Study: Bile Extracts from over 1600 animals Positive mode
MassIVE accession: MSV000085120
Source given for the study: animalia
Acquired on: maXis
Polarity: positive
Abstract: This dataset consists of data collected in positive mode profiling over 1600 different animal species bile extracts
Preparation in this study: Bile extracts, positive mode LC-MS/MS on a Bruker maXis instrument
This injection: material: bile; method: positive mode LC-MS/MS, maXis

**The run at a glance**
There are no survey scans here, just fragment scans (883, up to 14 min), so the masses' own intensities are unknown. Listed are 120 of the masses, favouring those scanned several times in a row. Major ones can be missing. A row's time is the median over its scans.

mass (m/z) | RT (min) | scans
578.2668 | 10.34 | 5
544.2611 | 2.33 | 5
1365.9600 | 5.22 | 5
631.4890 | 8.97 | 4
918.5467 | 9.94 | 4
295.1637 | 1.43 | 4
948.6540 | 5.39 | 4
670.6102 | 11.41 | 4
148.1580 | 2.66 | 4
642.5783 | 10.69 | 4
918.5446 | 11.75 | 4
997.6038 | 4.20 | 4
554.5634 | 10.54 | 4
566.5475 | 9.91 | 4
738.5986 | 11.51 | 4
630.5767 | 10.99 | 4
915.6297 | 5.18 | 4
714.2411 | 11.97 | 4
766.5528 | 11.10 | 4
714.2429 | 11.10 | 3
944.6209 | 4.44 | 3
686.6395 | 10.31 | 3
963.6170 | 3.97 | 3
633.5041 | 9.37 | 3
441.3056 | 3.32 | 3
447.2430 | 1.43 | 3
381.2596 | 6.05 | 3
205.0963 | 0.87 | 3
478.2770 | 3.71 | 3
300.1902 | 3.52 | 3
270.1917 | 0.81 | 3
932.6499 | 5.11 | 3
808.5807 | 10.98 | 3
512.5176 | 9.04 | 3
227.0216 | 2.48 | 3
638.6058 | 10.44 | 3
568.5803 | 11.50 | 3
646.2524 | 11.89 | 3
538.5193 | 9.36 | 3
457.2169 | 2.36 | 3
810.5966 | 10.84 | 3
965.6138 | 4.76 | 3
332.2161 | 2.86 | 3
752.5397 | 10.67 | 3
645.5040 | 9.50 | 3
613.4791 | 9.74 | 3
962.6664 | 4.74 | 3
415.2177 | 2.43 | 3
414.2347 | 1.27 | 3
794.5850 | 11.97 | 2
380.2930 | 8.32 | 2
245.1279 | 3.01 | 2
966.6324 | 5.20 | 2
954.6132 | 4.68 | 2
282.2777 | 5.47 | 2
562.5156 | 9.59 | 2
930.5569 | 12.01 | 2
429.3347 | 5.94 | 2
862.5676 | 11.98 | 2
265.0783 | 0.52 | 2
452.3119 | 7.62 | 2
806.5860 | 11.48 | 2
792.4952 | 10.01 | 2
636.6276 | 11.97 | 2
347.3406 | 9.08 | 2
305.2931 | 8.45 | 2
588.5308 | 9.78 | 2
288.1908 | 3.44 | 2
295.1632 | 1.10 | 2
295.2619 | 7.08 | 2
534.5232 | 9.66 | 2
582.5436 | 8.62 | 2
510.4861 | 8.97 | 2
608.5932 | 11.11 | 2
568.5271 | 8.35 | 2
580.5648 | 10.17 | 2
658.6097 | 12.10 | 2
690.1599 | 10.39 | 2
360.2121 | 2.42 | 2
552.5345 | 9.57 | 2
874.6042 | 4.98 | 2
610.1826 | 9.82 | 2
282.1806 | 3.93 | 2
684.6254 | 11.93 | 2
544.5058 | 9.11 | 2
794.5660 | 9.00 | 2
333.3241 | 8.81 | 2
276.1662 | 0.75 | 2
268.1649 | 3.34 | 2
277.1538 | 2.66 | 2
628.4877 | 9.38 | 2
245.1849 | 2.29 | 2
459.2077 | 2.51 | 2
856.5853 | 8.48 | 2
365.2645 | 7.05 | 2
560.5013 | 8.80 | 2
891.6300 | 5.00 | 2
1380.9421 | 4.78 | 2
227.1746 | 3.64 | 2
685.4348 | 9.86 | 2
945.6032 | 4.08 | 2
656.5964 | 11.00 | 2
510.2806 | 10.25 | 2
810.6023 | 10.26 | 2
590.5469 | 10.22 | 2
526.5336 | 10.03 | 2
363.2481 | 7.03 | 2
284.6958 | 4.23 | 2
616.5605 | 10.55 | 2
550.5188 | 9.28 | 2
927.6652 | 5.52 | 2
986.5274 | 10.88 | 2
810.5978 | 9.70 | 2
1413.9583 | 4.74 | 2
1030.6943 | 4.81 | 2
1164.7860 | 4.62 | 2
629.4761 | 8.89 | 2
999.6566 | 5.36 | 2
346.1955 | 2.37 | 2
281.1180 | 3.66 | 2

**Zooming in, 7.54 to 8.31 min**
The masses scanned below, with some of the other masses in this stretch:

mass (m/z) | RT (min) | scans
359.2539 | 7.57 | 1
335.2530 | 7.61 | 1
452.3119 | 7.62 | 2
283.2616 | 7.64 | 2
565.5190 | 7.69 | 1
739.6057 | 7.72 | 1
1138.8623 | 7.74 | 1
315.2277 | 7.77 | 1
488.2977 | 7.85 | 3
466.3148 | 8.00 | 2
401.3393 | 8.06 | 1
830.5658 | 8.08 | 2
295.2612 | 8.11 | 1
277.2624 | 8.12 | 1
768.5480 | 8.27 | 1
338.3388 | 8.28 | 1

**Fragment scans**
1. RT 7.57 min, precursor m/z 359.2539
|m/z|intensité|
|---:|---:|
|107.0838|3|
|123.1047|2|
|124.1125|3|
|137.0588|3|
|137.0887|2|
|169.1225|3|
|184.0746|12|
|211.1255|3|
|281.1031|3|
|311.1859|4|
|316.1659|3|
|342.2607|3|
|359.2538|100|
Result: Low-mass fragments fit 169.1225 C10H17O2+, 124.1125 C8H14N+. Ranked ion formulas (unconfirmed): C18H35N2O5+ 0.19.

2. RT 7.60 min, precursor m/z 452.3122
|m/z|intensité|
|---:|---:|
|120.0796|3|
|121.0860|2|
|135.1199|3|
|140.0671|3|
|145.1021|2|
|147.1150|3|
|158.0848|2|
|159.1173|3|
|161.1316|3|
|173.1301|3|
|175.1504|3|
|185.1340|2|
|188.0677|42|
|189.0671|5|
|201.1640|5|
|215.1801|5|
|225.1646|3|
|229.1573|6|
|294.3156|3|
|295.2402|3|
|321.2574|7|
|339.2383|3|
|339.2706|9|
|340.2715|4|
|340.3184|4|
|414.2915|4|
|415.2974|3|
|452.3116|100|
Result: Tentative composition C27H43NNaO3+. A better scan would help confirm this.
Peak assignments:
452.3116 = C27H43NNaO3+ precursor
414.2915 = C24H41NNaO3+
321.2574 = C24H33+
294.3156 = C20H40N+
229.1573 = C16H21O+
215.1801 = C16H23+
201.1640 = C15H21+
161.1316 = C12H17+
159.1173 = C12H15+
140.0671 = C5H11NNaO2+
121.0860 = C5H13O3+
120.0796 = C8H10N+

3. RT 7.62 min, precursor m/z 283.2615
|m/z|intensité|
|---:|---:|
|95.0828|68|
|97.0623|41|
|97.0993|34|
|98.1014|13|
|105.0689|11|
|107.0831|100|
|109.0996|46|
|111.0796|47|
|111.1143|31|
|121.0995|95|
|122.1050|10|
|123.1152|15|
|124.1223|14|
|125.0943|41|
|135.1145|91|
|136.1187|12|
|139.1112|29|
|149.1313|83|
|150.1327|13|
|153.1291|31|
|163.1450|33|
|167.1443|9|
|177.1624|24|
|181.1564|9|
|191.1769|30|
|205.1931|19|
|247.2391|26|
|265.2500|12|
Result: C18H35O2+; most likely C18H34O2 as [M+H]+. No structure assigned.
Peak assignments:
265.2500 = C18H33O+
247.2391 = C18H31+
205.1931 = C15H25+
181.1564 = C12H21O+
149.1313 = C11H17+
139.1112 = C9H15O+
135.1145 = C10H15+
125.0943 = C8H13O+
123.1152 = C9H15+
121.0995 = C9H13+
111.0796 = C7H11O+
109.0996 = C8H13+
105.0689 = C8H9+
97.0993 = C7H13+

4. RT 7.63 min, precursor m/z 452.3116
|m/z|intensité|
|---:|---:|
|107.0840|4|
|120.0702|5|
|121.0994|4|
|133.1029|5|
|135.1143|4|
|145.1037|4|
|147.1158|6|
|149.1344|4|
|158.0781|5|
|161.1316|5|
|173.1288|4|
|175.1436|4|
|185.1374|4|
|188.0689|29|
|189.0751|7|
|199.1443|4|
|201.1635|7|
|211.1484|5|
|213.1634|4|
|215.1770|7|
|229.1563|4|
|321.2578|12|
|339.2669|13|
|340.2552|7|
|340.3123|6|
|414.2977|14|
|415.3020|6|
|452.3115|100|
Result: Tentative composition C27H43NNaO3+. A better scan would help confirm this.
Peak assignments:
452.3115 = C27H43NNaO3+ precursor
321.2578 = C24H33+
213.1634 = C16H21+
211.1484 = C16H19+
201.1635 = C15H21+
188.0689 = C11H10NO2+
161.1316 = C12H17+
158.0781 = C5H13NNaO3+
147.1158 = C11H15+
107.0840 = C8H11+

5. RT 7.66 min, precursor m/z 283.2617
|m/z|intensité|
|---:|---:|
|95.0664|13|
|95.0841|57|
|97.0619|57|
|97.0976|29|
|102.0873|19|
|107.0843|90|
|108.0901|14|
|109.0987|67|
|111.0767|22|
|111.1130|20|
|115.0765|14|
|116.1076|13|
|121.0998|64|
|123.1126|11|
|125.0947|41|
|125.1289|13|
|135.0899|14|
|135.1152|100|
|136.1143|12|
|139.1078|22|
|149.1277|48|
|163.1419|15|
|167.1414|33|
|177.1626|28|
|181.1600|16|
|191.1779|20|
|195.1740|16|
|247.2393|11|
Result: Probably FA 18:1, C18H34O2, as [M+H]+. Much of the strong signal is not assigned to this ion.

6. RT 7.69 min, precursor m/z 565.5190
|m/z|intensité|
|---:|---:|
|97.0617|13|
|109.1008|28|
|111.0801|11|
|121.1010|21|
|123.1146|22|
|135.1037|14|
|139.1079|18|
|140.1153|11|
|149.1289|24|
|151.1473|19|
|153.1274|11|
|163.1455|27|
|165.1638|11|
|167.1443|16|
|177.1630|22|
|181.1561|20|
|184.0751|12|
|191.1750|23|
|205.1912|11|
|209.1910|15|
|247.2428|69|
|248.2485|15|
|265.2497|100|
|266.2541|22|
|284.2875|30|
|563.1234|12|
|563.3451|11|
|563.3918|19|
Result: Comes out with scan 5, and the two masses fit one molecule, C18H34O2, as [M+H]+ there and [2M+H]+ here. That would make the ion C36H69O4+.
Peak assignments:
265.2497 = C18H33O+
247.2428 = C18H31+
181.1561 = C12H21O+
177.1630 = C13H21+
165.1638 = C12H21+
163.1455 = C12H19+
153.1274 = C10H17O+
151.1473 = C11H19+
123.1146 = C9H15+
121.1010 = C9H13+
111.0801 = C7H11O+
109.1008 = C8H13+

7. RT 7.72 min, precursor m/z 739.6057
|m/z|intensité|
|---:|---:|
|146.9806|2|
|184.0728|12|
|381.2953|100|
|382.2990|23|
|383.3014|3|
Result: Composition C42H84NaO8+; not identified further.

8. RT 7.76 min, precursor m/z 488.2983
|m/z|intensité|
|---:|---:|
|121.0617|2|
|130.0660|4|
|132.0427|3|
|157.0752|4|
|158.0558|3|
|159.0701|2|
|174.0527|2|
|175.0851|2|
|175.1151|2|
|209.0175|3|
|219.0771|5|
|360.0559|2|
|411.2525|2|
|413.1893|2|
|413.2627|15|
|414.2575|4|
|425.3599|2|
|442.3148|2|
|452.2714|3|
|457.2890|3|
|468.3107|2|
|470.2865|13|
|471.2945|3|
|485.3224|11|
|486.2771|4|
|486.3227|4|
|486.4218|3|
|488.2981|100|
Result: Tentative composition C26H43NNaO6+. Likely class: Steroids and steroid derivatives.
Peak assignments:
488.2981 = C26H43NNaO6+ precursor
470.2865 = C26H41NNaO5+
413.2627 = C24H38NaO4+
411.2525 = C26H35O4+
158.0558 = C8H9NNaO+
132.0427 = C8H6NO+
121.0617 = C6H10NaO+

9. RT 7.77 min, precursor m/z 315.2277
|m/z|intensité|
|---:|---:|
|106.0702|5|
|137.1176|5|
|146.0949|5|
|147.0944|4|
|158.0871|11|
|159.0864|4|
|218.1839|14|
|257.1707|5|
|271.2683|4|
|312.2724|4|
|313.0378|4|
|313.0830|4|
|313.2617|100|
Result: Composition C19H32NaO2+; not identified further. Another ion of the same compound would help confirm this. Much of the strong signal is not assigned to this ion.

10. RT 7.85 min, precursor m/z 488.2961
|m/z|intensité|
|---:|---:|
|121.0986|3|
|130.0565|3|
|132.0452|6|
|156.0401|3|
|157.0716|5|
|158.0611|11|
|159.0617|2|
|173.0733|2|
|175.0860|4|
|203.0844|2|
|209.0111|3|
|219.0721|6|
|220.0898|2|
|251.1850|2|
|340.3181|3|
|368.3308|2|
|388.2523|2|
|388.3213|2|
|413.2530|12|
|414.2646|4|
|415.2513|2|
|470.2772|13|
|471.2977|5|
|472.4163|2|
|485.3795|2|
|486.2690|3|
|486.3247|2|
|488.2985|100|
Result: Tentative composition C26H43NNaO6+. A better scan would help confirm this.

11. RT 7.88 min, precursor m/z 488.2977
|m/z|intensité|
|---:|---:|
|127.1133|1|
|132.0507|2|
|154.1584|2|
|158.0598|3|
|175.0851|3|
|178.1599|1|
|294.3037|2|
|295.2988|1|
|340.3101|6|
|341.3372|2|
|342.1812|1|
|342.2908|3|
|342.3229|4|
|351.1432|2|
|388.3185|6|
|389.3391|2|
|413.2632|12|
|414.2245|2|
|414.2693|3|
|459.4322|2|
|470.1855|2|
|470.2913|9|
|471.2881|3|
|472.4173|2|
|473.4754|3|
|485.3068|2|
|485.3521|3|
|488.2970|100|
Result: Tentative composition C26H43NNaO6+.

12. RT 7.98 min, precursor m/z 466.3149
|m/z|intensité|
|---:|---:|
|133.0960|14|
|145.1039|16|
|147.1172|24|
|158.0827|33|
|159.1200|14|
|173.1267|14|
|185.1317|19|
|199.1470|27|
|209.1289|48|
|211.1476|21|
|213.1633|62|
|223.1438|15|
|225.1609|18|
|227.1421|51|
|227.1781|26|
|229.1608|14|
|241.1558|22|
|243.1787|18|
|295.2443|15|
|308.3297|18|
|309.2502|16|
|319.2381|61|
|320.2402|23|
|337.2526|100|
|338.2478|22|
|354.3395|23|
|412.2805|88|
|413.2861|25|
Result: C26H43NO6, [M+H]+: glycocholic acid or an isomer (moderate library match). C1(O)CC2C(C(O)CC3CC(O)CCC32C)C2CCC(C(C)CCC(=O)NCC(=O)O)C12C Could also be glycohyocholic acid (CC(CCC(=O)NCC(=O)O)C1CCC2C3C(O)C(O)C4CC(O)CCC4(C)C3CCC12C). (Lipids and lipid-like molecules / Steroids and steroid derivatives).
Peak assignments:
412.2805 = C26H38NO3+
337.2526 = C24H33O+
319.2381 = C24H31+
241.1558 = C17H21O+
227.1421 = C16H19O+
225.1609 = C17H21+
213.1633 = C16H21+
211.1476 = C16H19+
199.1470 = C15H19+
185.1317 = C14H17+
147.1172 = C11H15+

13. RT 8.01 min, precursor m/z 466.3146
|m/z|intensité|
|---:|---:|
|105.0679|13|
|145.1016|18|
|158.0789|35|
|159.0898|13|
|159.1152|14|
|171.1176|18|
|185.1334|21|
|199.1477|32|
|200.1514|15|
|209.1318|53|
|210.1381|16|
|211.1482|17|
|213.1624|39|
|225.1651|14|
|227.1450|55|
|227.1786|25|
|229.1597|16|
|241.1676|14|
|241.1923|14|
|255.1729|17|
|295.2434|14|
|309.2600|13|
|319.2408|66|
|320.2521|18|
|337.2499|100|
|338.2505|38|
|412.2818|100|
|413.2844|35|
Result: Tentative: glycocholic acid (C26H43NO6, [M+H]+), CC(CCC(=O)NCC(=O)O)C1CCC2C3C(O)CC4CC(O)CCC4(C)C3CC(O)C12C, or a close isomer. Class: Lipids and lipid-like molecules > Steroids and steroid derivatives.
Peak assignments:
412.2818 = C26H38NO3+
337.2499 = C24H33O+
319.2408 = C24H31+
241.1923 = C18H25+
227.1786 = C17H23+
213.1624 = C16H21+
211.1482 = C16H19+
209.1318 = C16H17+
199.1477 = C15H19+
159.1152 = C12H15+
158.0789 = C7H12NO3+
145.1016 = C11H13+
105.0679 = C8H9+

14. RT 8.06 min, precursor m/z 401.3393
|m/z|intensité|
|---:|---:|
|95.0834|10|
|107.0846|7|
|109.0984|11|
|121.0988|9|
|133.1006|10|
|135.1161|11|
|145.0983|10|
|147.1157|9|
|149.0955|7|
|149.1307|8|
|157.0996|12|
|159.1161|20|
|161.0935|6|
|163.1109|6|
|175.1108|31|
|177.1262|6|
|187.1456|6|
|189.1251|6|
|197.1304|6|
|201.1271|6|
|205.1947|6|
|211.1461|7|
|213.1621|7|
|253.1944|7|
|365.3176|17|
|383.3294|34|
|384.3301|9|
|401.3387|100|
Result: Tentatively 7-Oxocholesterol, CC(C)CCCC(C)C1CCC2C3C(=O)C=C4CC(O)CCC4(C)C3CCC12C (C27H44O2, [M+H]+). Likely class: Steroids and steroid derivatives.
Chance of each structure for C27H44O2 [M+H]+:
7-Oxocholesterol, CC(C)CCCC(C)C1CCC2C3C(=O)C=C4CC(O)CCC4(C)C3CCC12C (0.58)
CC(C)CCCC(C)C1CCC2C3CCC45OC4C(=O)CCC5(C)C3CCC12C (0.06)
CC(C)CCCC(C)C1CCC2C3C(=O)C=C4CCCC(O)C4(C)C3CCC12C (0.05)
alfacalcidol, C=C1C(=CC=C2CCCC3(C)C2CCC3C(C)CCCC(C)C)CC(O)CC1O (0.04)
CC(C)CCCC(C)C1CCC2C3C(C=O)=C4CC(O)CCC4(C)C3CCC12C (0.03)
not listed (0.24)
Peak assignments:
401.3387 = C27H45O2+ precursor
383.3294 = C27H43O+
365.3176 = C27H41+
213.1621 = C16H21+
211.1461 = C16H19+
205.1947 = C15H25+
201.1271 = C14H17O+
197.1304 = C15H17+
189.1251 = C13H17O+
187.1456 = C14H19+
177.1262 = C12H17O+
175.1108 = C12H15O+
163.1109 = C11H15O+
161.0935 = C11H13O+
159.1161 = C12H15+
157.0996 = C12H13+
149.1307 = C11H17+
149.0955 = C10H13O+
147.1157 = C11H15+
135.1161 = C10H15+
133.1006 = C10H13+
107.0846 = C8H11+

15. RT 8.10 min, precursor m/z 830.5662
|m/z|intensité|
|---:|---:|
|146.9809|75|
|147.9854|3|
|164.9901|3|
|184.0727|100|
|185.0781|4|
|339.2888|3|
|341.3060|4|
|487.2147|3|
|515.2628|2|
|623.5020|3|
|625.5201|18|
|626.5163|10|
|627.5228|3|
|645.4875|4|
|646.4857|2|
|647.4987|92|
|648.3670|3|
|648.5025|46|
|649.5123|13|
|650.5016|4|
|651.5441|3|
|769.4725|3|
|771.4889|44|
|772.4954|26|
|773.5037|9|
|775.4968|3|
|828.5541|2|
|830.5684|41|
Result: Composition C46H82NNaO8P+; not identified further. Likely class: Glycerophospholipids.
Peak assignments:
830.5684 = C46H82NNaO8P+ precursor
773.5037 = C43H75NaO8P+
771.4889 = C43H73NaO8P+
146.9809 = C2H5NaO4P+

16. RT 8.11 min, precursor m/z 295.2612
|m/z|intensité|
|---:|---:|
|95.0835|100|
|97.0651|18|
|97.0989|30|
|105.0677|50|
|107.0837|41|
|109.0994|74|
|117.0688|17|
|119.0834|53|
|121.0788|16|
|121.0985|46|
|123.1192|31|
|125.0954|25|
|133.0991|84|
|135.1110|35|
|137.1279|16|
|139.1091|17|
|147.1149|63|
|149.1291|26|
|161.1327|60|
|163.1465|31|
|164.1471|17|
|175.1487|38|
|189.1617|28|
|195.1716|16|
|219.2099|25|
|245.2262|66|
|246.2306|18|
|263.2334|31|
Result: C19H35O2+; most likely C19H34O2 as [M+H]+. No structure assigned. Likely class: Fatty Acyls.
Peak assignments:
263.2334 = C18H31O+
245.2262 = C18H29+
219.2099 = C16H27+
195.1716 = C13H23O+
163.1465 = C12H19+
161.1327 = C12H17+
147.1149 = C11H15+
133.0991 = C10H13+
125.0954 = C8H13O+
119.0834 = C9H11+
117.0688 = C9H9+
109.0994 = C8H13+
107.0837 = C8H11+
105.0677 = C8H9+
97.0651 = C6H9O+
95.0835 = C7H11+

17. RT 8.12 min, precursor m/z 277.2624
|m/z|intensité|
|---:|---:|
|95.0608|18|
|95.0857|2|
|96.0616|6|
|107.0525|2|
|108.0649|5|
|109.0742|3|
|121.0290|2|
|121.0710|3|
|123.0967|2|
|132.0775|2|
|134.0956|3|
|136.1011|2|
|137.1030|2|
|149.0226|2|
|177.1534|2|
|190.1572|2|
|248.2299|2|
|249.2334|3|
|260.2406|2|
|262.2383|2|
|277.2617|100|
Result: Tentative composition C18H33N2+. A better scan would help confirm this.

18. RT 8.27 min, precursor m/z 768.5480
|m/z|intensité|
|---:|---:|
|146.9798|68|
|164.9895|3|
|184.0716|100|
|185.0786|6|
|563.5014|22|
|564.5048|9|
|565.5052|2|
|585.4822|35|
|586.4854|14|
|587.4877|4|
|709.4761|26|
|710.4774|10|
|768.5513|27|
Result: Tentative composition C43H79NO8P+.
Peak assignments:
768.5513 = C43H79NO8P+ precursor
709.4761 = C40H70O8P+
585.4822 = C38H65O4+
563.5014 = C36H67O4+
185.0786 = C9H13O4+
184.0716 = C5H15NO4P+

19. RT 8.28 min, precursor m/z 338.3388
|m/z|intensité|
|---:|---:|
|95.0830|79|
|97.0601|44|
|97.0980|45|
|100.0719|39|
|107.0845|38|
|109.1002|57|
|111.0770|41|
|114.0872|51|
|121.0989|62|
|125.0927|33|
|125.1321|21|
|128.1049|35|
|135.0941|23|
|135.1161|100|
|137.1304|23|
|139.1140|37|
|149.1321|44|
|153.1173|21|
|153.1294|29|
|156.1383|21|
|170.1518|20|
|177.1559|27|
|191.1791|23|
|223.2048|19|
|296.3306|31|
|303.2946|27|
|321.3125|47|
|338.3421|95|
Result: Composition C22H44NO+; not identified further. A better scan would help confirm this.

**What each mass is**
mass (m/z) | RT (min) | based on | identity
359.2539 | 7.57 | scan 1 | not assigned
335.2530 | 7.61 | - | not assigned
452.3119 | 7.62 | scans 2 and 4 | tentatively C27H43NNaO3+
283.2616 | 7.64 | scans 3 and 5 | likely FA 18:1, C18H34O2 [M+H]+ (the spectrum may be mixed)
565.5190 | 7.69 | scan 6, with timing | probably [2M+H]+ of the molecule that gives 283.2616 (likely FA 18:1)
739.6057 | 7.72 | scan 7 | C42H84NaO8+
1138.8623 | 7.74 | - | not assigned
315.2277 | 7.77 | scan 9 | probably C19H32NaO2+ (the spectrum may be mixed)
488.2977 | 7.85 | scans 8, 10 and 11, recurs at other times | tentatively C26H43NNaO6+ (perhaps background, or a peak's tail)
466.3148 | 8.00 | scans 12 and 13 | tentatively glycocholic acid or an isomer, C26H43NO6 [M+H]+
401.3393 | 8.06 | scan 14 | tentatively 7-Oxocholesterol, C27H44O2 [M+H]+
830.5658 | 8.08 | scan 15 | C46H82NNaO8P+
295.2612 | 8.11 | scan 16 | probably C19H34O2 [M+H]+
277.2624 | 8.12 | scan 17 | tentatively C18H33N2+
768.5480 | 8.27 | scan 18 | tentatively C43H79NO8P+
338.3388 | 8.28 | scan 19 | probably C22H44NO+

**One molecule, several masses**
- At 7.64 min, 2 masses probably come from one molecule, likely FA 18:1 (C18H34O2): 283.2616 [M+H]+ and 565.5190 [2M+H]+.